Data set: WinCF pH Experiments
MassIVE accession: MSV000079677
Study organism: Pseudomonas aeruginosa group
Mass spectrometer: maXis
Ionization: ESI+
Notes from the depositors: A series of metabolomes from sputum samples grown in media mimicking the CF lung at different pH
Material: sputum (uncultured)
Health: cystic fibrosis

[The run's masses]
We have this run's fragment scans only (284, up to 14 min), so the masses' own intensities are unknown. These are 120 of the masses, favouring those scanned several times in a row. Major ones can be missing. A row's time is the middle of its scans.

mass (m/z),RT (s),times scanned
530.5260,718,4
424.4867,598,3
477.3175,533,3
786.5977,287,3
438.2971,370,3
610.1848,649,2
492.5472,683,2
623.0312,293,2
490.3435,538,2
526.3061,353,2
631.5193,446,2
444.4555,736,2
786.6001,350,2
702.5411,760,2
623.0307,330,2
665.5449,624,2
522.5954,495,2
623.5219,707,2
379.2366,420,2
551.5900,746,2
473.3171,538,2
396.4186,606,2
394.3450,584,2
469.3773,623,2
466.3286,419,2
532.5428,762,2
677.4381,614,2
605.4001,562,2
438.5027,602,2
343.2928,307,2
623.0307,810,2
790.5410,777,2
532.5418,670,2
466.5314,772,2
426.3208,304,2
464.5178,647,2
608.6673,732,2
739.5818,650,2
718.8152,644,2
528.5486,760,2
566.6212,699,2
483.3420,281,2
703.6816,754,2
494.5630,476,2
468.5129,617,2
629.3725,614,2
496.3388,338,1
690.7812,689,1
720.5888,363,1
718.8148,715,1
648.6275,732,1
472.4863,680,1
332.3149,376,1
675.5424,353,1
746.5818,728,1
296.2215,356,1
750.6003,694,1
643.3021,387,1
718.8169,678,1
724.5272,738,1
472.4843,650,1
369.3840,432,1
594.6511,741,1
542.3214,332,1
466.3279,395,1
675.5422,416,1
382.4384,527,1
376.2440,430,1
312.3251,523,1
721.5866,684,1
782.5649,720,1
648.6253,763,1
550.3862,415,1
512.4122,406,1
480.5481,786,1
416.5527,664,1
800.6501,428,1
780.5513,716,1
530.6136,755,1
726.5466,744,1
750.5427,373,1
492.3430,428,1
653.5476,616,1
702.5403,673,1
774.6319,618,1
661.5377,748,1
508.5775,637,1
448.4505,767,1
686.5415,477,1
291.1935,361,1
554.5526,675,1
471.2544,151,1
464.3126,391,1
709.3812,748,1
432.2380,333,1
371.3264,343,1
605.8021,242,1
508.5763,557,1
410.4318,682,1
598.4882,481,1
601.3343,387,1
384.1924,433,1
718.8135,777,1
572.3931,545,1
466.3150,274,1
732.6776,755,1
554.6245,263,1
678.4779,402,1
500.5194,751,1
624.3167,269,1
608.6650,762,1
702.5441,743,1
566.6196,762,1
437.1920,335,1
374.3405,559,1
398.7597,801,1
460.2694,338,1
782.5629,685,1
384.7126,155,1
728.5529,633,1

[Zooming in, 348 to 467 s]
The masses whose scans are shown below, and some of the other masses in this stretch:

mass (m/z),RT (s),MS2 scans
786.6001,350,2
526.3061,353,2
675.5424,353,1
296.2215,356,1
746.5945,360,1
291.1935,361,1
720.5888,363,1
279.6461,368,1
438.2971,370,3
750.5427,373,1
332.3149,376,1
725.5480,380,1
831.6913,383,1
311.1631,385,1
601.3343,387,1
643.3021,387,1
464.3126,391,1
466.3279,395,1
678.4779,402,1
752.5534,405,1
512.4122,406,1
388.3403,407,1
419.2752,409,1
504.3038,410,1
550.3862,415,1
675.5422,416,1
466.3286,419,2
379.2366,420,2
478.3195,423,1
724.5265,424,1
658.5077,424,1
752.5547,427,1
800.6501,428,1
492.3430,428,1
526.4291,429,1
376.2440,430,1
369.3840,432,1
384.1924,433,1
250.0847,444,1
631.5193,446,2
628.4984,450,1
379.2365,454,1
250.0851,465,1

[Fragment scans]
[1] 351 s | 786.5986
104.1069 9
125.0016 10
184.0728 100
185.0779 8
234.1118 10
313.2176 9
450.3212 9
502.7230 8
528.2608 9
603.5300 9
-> [M+H]+ of PC 36:2, C44H84NO8P (rule-based lipid annotation).
Peak formulas, by exact mass:
- 603.5300 C39H71O4+
- 450.3212 C26H44NO5+
- 313.2176 C21H29O2+
- 234.1118 C13H16NO3+
- 104.1069 C5H14NO+

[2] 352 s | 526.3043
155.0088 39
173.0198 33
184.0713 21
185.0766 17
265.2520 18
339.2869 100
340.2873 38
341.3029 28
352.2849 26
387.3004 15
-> Unknown.

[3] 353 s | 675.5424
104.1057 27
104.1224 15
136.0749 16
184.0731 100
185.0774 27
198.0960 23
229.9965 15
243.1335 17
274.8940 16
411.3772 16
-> [M+H]+ of SM 32:1;O2, C37H75N2O6P (rule-based lipid annotation).
Peak formulas, by exact mass:
- 136.0749 C8H10NO+

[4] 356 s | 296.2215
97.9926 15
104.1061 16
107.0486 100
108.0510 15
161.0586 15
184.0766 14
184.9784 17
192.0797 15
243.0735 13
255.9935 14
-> Ion C17H30NO3+, likely [M+H]+ of C17H29NO3; structure open. Much of the strong signal is not assigned to this ion.

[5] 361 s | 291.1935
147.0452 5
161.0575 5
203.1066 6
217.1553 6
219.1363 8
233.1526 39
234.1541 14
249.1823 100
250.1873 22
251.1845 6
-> The ion is C18H27O3+. This scan alone may not settle the call. Much of the strong signal is not assigned to this ion.

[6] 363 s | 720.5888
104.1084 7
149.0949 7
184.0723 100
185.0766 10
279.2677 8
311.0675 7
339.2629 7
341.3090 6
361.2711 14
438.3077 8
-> Level 3: PC O-32:0 | C40H82NO7P | [M+H]+.
Peak formulas, by exact mass:
- 361.2711 C23H37O3+
- 279.2677 C19H35O+
- 149.0949 C10H13O+

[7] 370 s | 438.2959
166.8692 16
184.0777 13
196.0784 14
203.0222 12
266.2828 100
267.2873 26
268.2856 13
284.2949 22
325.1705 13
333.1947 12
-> The ion is C21H45NO6P+. This scan alone may not settle the call.

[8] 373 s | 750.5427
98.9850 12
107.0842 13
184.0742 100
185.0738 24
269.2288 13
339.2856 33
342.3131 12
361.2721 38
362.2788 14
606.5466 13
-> Ion formula probably C43H77NO7P+. Likely class: Glycerophospholipids.
Peak formulas, by exact mass:
- 606.5466 C38H72NO4+
- 362.2788 C23H38O3+•
- 361.2721 C23H37O3+
- 98.9850 H4O4P+

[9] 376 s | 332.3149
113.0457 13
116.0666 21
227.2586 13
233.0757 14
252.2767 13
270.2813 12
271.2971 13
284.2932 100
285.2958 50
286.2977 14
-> Ion formula probably C19H42NO3+. This scan alone may not settle the call.

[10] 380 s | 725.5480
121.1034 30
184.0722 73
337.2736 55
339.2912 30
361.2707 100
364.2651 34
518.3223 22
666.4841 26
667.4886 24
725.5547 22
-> Not annotated.

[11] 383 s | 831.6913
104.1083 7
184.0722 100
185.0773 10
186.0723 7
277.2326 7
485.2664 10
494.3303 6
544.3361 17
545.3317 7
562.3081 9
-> Ion formula probably C47H96N2O7P+.

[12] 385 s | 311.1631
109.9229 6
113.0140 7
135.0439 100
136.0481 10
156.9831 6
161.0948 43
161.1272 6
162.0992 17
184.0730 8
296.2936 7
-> [M+H]+ of C20H22O3; best candidate, uncertain: Avobenzone, COc1ccc(C(=O)CC(=O)c2ccc(C(C)(C)C)cc2)cc1. Likely class: Linear 1,3-diarylpropanoids.
Peak formulas, by exact mass:
- 135.0439 C8H7O2+
Ranked candidates for C20H22O3 [M+H]+:
- Avobenzone, COc1ccc(C(=O)CC(=O)c2ccc(C(C)(C)C)cc2)cc1, p=0.56
- 1-(3-tert-butylphenyl)-3-(4-methoxyphenyl)propane-1,3-dione, COc1ccc(C(=O)CC(=O)c2cccc(C(C)(C)C)c2)cc1, p=0.05
- not listed, p=0.39

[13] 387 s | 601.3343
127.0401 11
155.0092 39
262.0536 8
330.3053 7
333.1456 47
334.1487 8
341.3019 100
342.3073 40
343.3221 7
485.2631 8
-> The ion is C27H54O12P+. This scan alone may not settle the call.

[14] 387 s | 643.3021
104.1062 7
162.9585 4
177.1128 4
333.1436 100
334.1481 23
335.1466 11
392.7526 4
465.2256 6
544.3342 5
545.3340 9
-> Elutes with scan 12, and together they fit one molecule, C20H22O3, as [M+H]+ there and [2M+Na]+ here. [2M+Na]+ of C20H22O3; best candidate, uncertain: Avobenzone, COc1ccc(C(=O)CC(=O)c2ccc(C(C)(C)C)cc2)cc1. Another ion of the same compound would help confirm this.
Peak formulas, by exact mass:
- 333.1436 C20H22NaO3+

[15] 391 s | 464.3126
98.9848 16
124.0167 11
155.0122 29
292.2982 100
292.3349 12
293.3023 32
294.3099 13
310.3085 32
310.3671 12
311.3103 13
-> Tentatively the lipid LPE O-18:2 (C23H46NO6P, [M+H]+).

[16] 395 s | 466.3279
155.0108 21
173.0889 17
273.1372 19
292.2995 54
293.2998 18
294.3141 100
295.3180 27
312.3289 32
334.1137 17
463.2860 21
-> Ion formula probably C23H49NO6P+.

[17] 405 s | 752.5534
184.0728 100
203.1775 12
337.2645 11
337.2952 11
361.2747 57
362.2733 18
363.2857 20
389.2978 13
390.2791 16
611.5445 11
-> Formula candidates: C41H80NNaO7P+ 0.23.

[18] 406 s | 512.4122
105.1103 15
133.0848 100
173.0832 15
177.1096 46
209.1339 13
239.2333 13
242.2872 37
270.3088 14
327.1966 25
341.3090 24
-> Ion formula probably C26H58NO8+. This scan alone may not settle the call.

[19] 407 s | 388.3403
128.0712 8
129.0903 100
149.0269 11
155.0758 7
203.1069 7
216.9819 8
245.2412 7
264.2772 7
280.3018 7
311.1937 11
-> Ion formula probably C22H46NO4+. This scan alone may not settle the call.
Peak formulas, by exact mass:
- 129.0903 C7H13O2+
- 128.0712 C6H10NO2+

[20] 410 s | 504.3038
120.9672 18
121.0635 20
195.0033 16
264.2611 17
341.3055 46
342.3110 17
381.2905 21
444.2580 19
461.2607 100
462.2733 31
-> Ion formula probably C23H48NNaO7P+.
Peak formulas, by exact mass:
- 461.2607 C21H43NaO7P+ loss of C2H5N
- 341.3055 C21H41O3+
- 195.0033 C3H9NaO6P+

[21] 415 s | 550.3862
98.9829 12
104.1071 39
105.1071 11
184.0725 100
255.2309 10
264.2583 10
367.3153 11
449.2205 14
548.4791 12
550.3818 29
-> Lipid: LPC 20:1 (C28H56NO7P, [M+H]+).
Peak formulas, by exact mass:
- 550.3818 C28H57NO7P+ precursor
- 255.2309 C16H31O2+
- 104.1071 C5H14NO+

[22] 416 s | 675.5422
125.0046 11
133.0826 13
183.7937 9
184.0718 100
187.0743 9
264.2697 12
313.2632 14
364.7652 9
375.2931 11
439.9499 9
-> Fragments are those of a sphingomyelin. Mass fits SM 32:1;O2, C37H75N2O6P, as [M+H]+.
Peak formulas, by exact mass:
- 264.2697 C18H34N+
- 187.0743 C12H11O2+

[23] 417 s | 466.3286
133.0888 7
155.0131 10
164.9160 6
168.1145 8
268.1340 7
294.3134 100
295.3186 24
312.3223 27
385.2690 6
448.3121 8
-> Probably LPE O-18:1, C23H48NO6P, as [M+H]+.
Peak formulas, by exact mass:
- 385.2690 C18H42O6P+ loss of C5H7N
- 294.3134 C20H40N+

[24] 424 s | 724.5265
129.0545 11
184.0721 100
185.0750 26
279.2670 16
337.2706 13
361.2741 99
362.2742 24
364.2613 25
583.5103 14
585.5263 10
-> The ion is C41H75NO7P+. Likely class: Glycerophospholipids.
Peak formulas, by exact mass:
- 585.5263 C39H69O3+
- 583.5103 C39H67O3+
- 361.2741 C23H37O3+
- 279.2670 C19H35O+
- 129.0545 C6H9O3+

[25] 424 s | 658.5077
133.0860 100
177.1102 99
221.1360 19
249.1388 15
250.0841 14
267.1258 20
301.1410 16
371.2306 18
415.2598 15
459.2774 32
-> Ion formula probably C33H72NO11+.

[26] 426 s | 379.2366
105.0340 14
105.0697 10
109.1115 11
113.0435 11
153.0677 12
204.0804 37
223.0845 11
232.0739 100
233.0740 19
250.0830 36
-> The ion is C24H31N2O2+. Much of the strong signal is not assigned to this ion.

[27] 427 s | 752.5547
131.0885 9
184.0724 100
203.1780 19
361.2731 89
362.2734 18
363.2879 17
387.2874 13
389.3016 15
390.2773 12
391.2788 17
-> The ion is C43H79NO7P+. Likely class: Glycerophospholipids.
Peak formulas, by exact mass:
- 387.2874 C25H39O3+
- 363.2879 C23H39O3+
- 361.2731 C23H37O3+
- 203.1780 C15H23+

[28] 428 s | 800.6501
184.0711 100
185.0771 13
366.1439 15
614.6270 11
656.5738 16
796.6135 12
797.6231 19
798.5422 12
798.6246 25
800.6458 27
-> Ion formula probably C46H91NO7P+. This scan alone may not settle the call.

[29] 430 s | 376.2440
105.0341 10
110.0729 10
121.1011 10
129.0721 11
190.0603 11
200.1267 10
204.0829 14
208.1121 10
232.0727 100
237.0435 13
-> Small ions: 121.1011 C9H13+.

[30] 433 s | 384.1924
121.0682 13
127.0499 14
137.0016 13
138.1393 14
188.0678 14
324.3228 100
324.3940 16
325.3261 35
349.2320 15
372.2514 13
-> Small ions: 127.0499 C5H7N2O2+.

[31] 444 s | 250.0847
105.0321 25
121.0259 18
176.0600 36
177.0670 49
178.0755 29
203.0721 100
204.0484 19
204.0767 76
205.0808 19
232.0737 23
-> Neutral losses: H2O to 232.0737.

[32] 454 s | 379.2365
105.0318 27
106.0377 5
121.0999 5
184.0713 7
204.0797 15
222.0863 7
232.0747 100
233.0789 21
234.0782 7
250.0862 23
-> Unassigned.

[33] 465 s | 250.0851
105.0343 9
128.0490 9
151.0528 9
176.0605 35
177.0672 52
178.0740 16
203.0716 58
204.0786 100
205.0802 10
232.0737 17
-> Neutral losses: H2O to 232.0737, CH2O2 to 204.0786. Small ions: 128.0490 C9H6N+.

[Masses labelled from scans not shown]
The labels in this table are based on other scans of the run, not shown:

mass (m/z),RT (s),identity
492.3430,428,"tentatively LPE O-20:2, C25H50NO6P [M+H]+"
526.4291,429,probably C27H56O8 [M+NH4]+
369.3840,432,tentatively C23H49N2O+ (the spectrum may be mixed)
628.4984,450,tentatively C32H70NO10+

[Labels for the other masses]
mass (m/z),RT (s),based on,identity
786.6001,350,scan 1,"PC 36:2, C44H84NO8P [M+H]+"
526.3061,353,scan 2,no label
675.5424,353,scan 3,"SM 32:1;O2, C37H75N2O6P [M+H]+"
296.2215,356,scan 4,probably C17H29NO3 [M+H]+ (the spectrum may be mixed)
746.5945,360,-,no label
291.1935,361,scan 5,probably C18H27O3+ (the spectrum may be mixed)
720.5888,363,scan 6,"PC O-32:0, C40H82NO7P [M+H]+"
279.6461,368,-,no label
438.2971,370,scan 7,probably C21H45NO6P+
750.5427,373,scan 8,tentatively C43H77NO7P+
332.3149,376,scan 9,tentatively C19H42NO3+
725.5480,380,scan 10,no label
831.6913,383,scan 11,tentatively C47H96N2O7P+
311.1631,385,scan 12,"tentatively Avobenzone, C20H22O3 [M+H]+"
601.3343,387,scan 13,probably C27H54O12P+
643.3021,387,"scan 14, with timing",probably [2M+Na]+ of the molecule that gives 311.1631 (tentatively Avobenzone)
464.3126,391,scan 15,"tentatively LPE O-18:2, C23H46NO6P [M+H]+"
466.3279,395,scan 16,tentatively C23H49NO6P+
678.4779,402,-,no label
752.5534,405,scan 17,no label
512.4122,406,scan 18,tentatively C26H58NO8+
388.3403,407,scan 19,tentatively C22H46NO4+
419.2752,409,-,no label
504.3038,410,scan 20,tentatively C23H48NNaO7P+
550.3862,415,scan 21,"LPC 20:1, C28H56NO7P [M+H]+"
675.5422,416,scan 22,"SM 32:1;O2, C37H75N2O6P [M+H]+"
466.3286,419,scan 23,"likely LPE O-18:1, C23H48NO6P [M+H]+"
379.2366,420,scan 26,probably C24H31N2O2+ (the spectrum may be mixed)
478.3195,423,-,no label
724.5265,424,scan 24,C41H75NO7P+
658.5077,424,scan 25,tentatively C33H72NO11+
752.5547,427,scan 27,C43H79NO7P+
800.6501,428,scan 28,tentatively C46H91NO7P+
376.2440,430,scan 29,no label
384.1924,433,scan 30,no label
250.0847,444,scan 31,no label
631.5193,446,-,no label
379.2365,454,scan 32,no label
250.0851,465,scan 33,no label

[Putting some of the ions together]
- At 385 s, 2 masses probably come from one molecule, tentatively Avobenzone (C20H22O3): 311.1631 [M+H]+ and 643.3021 [2M+Na]+.